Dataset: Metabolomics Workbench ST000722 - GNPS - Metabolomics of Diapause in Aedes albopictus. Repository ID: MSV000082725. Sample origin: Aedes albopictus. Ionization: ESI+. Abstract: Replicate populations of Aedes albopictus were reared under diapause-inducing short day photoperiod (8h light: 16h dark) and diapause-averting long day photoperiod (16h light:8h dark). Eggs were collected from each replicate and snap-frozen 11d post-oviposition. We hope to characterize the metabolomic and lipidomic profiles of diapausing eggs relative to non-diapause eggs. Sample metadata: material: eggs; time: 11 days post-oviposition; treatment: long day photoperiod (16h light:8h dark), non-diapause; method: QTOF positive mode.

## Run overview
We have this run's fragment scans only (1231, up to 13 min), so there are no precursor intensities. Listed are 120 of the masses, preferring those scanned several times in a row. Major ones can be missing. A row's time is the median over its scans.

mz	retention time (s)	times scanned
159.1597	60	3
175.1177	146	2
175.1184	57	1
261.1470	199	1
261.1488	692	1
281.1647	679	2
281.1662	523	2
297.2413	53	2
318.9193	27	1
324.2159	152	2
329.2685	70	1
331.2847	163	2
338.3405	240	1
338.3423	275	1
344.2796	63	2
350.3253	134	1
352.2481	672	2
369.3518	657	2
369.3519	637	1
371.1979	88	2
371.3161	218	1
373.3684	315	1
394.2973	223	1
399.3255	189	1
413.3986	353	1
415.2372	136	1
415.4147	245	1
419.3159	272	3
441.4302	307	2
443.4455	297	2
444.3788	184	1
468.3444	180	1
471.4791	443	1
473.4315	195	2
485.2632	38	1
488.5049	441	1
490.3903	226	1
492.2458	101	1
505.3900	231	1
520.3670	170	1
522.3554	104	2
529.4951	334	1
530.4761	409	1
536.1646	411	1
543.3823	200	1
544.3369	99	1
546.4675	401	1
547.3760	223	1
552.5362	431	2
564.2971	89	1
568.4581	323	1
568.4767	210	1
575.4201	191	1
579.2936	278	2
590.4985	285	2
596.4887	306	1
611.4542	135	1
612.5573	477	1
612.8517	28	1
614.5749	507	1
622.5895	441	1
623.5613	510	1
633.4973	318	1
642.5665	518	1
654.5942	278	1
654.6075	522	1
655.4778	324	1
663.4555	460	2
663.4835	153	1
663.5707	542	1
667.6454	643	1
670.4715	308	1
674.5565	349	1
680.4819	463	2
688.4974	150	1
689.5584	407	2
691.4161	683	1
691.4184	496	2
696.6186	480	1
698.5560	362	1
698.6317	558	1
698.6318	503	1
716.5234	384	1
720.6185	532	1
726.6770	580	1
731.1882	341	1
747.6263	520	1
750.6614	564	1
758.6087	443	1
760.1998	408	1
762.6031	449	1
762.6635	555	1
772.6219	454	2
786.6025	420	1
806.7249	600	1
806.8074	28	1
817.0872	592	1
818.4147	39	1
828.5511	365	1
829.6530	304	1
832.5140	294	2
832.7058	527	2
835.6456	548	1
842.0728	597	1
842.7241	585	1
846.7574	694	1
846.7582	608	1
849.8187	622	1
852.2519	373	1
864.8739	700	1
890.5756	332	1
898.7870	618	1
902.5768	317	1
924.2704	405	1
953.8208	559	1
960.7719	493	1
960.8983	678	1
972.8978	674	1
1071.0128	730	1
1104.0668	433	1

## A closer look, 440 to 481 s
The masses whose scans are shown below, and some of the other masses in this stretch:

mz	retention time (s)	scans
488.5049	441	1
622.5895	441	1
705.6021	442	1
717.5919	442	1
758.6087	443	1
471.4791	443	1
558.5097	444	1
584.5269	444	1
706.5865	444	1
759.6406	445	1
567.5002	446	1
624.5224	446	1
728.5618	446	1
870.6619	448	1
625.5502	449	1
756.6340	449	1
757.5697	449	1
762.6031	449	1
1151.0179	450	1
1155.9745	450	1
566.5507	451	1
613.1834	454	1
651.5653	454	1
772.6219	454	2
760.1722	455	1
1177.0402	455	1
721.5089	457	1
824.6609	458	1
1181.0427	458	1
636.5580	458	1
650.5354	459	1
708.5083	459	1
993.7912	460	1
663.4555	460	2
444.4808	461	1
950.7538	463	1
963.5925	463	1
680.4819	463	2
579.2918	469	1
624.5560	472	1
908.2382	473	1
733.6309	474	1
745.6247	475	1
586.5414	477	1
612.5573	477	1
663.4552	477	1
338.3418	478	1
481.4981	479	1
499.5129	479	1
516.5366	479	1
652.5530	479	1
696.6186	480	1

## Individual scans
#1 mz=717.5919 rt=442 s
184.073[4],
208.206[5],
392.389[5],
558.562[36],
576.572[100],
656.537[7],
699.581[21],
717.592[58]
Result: Likely the lipid PE-Cer 38:1;O2 (C40H81N2O6P, [M+H]+). (p = 0.80).
Annotated peaks:
  208.206 = C14H26N+
  392.389 = C26H50NO+
  558.562 = C38H72NO+
  576.572 = C38H74NO2+
  656.537 = C38H75NO5P+ (C2H7NO lost)
  699.581 = C40H80N2O5P+ (H2O lost)
  717.592 = C40H82N2O6P+ precursor

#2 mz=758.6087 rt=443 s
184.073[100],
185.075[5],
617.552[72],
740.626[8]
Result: Ion formula probably C43H85NO7P+. (p = 0.84). Likely class: Glycerophospholipids.
Annotated peaks:
  184.073 = C5H15NO4P+
  617.552 = C40H73O4+

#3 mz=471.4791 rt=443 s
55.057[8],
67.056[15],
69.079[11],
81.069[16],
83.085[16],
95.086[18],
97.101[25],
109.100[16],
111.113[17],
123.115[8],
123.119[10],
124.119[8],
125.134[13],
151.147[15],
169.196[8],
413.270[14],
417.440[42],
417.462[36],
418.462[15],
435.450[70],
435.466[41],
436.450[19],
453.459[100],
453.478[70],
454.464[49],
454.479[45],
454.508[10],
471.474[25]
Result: Ion formula probably C30H63O3+. This scan alone may not settle the call. Some main peaks are unassigned, so the spectrum may be mixed.

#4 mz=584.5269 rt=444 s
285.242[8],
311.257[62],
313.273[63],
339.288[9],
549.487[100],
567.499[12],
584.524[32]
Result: diacylglycerol; DG 16:0_16:1; C35H66O5; [M+NH4]+. Chain lengths come from the fragments; sn-positions and double-bond positions are open.
Annotated peaks:
  285.242 = C17H33O3+
  311.257 = C19H35O3+
  313.273 = C19H37O3+
  339.288 = C21H39O3+
  549.487 = C35H65O4+ (H2O + NH3 lost)
  567.499 = C35H67O5+ (NH3 lost)
  584.524 = C35H70NO5+ precursor

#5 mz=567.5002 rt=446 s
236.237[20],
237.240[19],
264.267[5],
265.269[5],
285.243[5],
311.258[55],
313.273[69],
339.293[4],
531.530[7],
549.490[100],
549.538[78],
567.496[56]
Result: Appears at about the same time as scan 4, and together they fit one molecule, C35H66O5, as [M+NH4]+ there and [M+H]+ here. That would make the ion C35H67O5+.

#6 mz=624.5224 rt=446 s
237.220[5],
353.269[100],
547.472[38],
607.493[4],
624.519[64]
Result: Ion formula probably C37H70NO6+.
Annotated peaks:
  237.220 = C16H29O+
  353.269 = C21H37O4+
  547.472 = C35H63O4+ (C2H7NO2 lost)
  607.493 = C37H67O6+ (NH3 lost)
  624.519 = C37H70NO6+ precursor

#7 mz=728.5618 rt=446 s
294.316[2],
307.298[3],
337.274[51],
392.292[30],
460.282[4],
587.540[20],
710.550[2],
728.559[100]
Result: A weak lead: PE O-36:3, C41H78NO7P, [M+H]+. (p = 0.52).
Annotated peaks:
  307.298 = C21H39O+
  337.274 = C21H37O3+
  460.282 = C23H43NO6P+
  587.540 = C39H71O3+
  710.550 = C41H77NO6P+ (H2O lost)
  728.559 = C41H79NO7P+ precursor

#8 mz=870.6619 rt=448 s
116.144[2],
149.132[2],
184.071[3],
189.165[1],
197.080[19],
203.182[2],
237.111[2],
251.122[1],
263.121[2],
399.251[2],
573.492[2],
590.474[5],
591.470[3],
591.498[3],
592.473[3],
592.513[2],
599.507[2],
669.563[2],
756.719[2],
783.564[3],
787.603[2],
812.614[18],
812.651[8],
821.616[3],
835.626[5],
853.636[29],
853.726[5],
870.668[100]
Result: Mass differences fit NH3 to 853.636, H2O + NH3 to 835.626. By mass alone: 149.132 C11H17+, 116.144 C7H18N+. No confident formula. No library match.

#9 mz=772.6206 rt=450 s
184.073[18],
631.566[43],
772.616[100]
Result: Ion formula probably C44H87NO7P+. This scan alone may not settle the call. (p = 0.78).
Annotated peaks:
  184.073 = C5H15NO4P+
  631.566 = C41H75O4+
  772.616 = C44H87NO7P+ precursor

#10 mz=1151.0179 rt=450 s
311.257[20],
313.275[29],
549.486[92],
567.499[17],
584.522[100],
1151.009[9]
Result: Composition C70H136NO10+; not identified further. Another ion of the same compound would help confirm this. Some main peaks are unassigned, so the spectrum may be mixed.

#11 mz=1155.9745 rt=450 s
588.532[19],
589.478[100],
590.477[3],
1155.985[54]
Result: Ion formula probably C70H132NaO10+. Another ion of the same compound would help confirm this. Some main peaks are unassigned, so the spectrum may be mixed.

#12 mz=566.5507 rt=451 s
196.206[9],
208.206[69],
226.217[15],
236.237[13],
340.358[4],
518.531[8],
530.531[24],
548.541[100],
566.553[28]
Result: A weak lead: Cer 36:1;O2, C36H71NO3, [M+H]+. (p = 0.62).
Annotated peaks:
  196.206 = C13H26N+
  208.206 = C14H26N+
  226.217 = C14H28NO+
  236.237 = C16H30N+
  340.358 = C22H46NO+
  518.531 = C35H68NO+ (CH4O2 lost)
  530.531 = C36H68NO+ (2 H2O lost)
  548.541 = C36H70NO2+ (H2O lost)
  566.553 = C36H72NO3+ precursor

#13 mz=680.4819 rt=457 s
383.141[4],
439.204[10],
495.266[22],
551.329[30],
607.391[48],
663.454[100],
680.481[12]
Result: Likely Tris(2,4-di-tert-butylphenyl)phosphate, CC(C)(C)c1ccc(OP(=O)(Oc2ccc(C(C)(C)C)cc2C(C)(C)C)Oc2ccc(C(C)(C)C)cc2C(C)(C)C)c(C(C)(C)C)c1 (C42H63O4P, [M+NH4]+). (p = 0.73). Likely class: Organic phosphoric acids and derivatives.
Structure candidates for C42H63O4P [M+NH4]+, most likely first:
  Tris(2,4-di-tert-butylphenyl)phosphate, CC(C)(C)c1ccc(OP(=O)(Oc2ccc(C(C)(C)C)cc2C(C)(C)C)Oc2ccc(C(C)(C)C)cc2C(C)(C)C)c(C(C)(C)C)c1, p=73%
  tris(3,5-ditert-butylphenyl) phosphate, CC(C)(C)c1cc(OP(=O)(Oc2cc(C(C)(C)C)cc(C(C)(C)C)c2)Oc2cc(C(C)(C)C)cc(C(C)(C)C)c2)cc(C(C)(C)C)c1, p=4%
  something else, p=23%
Annotated peaks:
  383.141 = C22H24O4P+
  439.204 = C26H32O4P+
  495.266 = C30H40O4P+
  551.329 = C34H48O4P+
  607.391 = C38H56O4P+ (C4H11N lost)
  663.454 = C42H64O4P+ (NH3 lost)
  680.481 = C42H67NO4P+ precursor

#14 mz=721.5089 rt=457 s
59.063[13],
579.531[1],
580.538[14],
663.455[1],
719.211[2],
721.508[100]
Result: Ion formula probably C44H70N2O4P+. Another ion of the same compound would help confirm this.

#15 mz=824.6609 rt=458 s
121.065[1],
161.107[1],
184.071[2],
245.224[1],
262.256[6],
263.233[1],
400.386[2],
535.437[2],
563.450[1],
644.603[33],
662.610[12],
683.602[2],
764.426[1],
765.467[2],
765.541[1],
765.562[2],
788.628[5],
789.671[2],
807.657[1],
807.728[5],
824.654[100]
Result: Ion formula probably C48H90NO9+.

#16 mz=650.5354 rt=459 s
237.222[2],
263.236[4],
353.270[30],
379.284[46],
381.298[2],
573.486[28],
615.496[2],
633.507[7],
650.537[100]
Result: Ion formula probably C39H72NO6+.
Annotated peaks:
  263.236 = C18H31O+
  353.270 = C21H37O4+
  379.284 = C23H39O4+
  573.486 = C37H65O4+ (C2H7NO2 lost)
  633.507 = C39H69O6+ (NH3 lost)
  650.537 = C39H72NO6+ precursor

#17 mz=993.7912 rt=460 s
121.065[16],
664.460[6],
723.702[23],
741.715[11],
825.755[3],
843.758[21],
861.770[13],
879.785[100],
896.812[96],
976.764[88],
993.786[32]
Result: Mass differences fit NH3 to 976.764. By mass alone: 121.065 C8H9O+. No confident formula. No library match.

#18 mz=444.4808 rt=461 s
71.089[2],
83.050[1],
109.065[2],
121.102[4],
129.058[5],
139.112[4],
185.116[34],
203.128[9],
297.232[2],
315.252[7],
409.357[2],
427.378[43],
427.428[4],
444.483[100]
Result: By mass alone: 139.112 C9H15O+, 121.102 C9H13+. No confident formula. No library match.

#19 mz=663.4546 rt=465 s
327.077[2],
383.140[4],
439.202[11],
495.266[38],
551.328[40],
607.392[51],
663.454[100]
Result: Appears at about the same time as scan 13, and the two masses fit one molecule, C42H63O4P, as [M+NH4]+ there and [M+H]+ here. C42H63O4P, seen as [M+H]+. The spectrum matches Tris(2,4-di-tert-butylphenyl)phosphate, CC(C)(C)c1cc(C(C)(C)C)ccc1OP(=O)(Oc1ccc(C(C)(C)C)cc1C(C)(C)C)Oc1ccc(C(C)(C)C)cc1C(C)(C)C (MSI level 2).
Annotated peaks:
  383.140 = C22H24O4P+
  439.202 = C26H32O4P+
  495.266 = C30H40O4P+
  551.328 = C34H48O4P+
  607.392 = C38H56O4P+ (C4H8 lost)
  663.454 = C42H64O4P+ precursor

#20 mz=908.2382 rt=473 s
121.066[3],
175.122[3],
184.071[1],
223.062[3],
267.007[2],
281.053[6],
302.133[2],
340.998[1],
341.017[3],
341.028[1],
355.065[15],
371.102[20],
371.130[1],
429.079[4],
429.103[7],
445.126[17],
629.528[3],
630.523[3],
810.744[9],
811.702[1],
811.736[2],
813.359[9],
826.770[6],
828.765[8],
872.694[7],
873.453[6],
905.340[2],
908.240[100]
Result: Reads as siloxane background ion. This scan alone may not settle the call. (p = 0.93)

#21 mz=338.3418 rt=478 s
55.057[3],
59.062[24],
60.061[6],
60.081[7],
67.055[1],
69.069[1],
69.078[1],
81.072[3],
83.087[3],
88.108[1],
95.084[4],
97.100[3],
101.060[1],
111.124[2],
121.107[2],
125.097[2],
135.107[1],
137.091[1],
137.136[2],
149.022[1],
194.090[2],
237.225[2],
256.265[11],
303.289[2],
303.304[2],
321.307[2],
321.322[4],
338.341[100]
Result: Ion formula probably C22H44NO+.

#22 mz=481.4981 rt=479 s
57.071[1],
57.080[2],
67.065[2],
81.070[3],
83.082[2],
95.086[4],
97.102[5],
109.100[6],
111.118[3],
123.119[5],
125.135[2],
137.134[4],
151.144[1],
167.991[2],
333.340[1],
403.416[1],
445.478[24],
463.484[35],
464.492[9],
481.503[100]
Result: Mass differences fit 2 H2O to 445.478. Tentative formulas, best first: C32H65O2+ 0.95. The first would be C32H64O2 as [M+H]+. If C32H65O2+: assigned product ions: 463.484 C32H63O+, 445.478 C32H61+, 109.100 C8H13+, 95.086 C7H11+, 81.070 C6H9+. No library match.

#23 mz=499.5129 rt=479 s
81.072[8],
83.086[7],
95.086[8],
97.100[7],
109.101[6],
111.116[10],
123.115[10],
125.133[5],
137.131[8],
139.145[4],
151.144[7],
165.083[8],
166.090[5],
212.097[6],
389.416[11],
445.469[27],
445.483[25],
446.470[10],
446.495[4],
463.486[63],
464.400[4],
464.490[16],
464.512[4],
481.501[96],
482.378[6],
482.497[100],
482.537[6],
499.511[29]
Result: Mass differences fit H2O to 481.501. By mass alone: 125.133 C9H17+, 111.116 C8H15+, 109.101 C8H13+, 97.100 C7H13+, 83.086 C6H11+. No confident formula. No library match.

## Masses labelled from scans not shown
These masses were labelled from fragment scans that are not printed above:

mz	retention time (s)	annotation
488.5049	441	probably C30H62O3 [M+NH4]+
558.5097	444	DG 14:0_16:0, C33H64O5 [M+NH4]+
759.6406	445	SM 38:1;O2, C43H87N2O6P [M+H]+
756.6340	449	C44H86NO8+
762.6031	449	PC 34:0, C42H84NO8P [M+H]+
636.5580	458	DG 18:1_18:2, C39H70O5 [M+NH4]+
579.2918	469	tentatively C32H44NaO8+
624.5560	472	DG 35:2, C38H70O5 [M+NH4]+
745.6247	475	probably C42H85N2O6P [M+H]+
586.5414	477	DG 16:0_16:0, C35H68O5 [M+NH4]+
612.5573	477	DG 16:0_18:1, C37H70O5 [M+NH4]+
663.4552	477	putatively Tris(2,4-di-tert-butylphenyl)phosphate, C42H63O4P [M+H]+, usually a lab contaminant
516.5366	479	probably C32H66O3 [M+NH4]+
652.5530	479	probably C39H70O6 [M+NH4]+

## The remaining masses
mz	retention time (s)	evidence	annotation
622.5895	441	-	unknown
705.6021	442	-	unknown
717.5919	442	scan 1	likely PE-Cer 38:1;O2, C40H81N2O6P [M+H]+
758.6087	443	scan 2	tentatively C43H85NO7P+
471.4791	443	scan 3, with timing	probably [M+H]+ of the molecule that gives 488.5049 (C30H62O3)
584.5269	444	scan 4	DG 16:0_16:1, C35H66O5 [M+NH4]+
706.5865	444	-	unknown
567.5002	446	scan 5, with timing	probably [M+H]+ of the molecule that gives 584.5269 (DG 16:0_16:1)
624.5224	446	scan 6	tentatively C37H70NO6+
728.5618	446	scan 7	tentatively PE O-36:3, C41H78NO7P [M+H]+
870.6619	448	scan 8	unknown
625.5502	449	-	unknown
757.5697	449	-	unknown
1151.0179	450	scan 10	probably C70H136NO10+ (the spectrum may be mixed)
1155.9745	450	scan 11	tentatively C70H132NaO10+ (the spectrum may be mixed)
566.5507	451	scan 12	tentatively Cer 36:1;O2, C36H71NO3 [M+H]+
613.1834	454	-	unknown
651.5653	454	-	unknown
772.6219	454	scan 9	tentatively C44H87NO7P+
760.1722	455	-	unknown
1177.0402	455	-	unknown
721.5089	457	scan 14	tentatively C44H70N2O4P+
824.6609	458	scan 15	tentatively C48H90NO9+
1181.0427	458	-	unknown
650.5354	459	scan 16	tentatively C39H72NO6+
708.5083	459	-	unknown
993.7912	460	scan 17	unknown
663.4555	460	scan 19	putatively Tris(2,4-di-tert-butylphenyl)phosphate, C42H63O4P [M+H]+, usually a lab contaminant
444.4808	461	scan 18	unknown
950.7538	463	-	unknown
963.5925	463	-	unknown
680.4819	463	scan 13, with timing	probably [M+NH4]+ of the molecule that gives 663.4555 (putatively Tris(2,4-di-tert-butylphenyl)phosphate), usually a lab contaminant
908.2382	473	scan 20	probably a siloxane background ion
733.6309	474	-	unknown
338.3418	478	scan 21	tentatively C22H44NO+
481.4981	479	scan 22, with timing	probably [M+H-H2O]+ of the molecule that gives 516.5366 (C32H66O3)
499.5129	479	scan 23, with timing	probably [M+H]+ of the molecule that gives 516.5366 (C32H66O3)
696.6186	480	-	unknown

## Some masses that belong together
- At 441 s, 2 masses probably come from one molecule, C30H62O3: 488.5049 [M+NH4]+ and 471.4791 [M+H]+.
- At 444 s, 2 masses probably come from one molecule, DG 16:0_16:1 (C35H66O5): 584.5269 [M+NH4]+ and 567.5002 [M+H]+.
- At 460 s, 2 masses probably come from one molecule, putatively Tris(2,4-di-tert-butylphenyl)phosphate (C42H63O4P), usually a lab contaminant: 663.4555 [M+H]+ and 680.4819 [M+NH4]+.
- At 479 s, 3 masses probably come from one molecule, C32H66O3: 516.5366 [M+NH4]+, 499.5129 [M+H]+ and 481.4981 [M+H-H2O]+.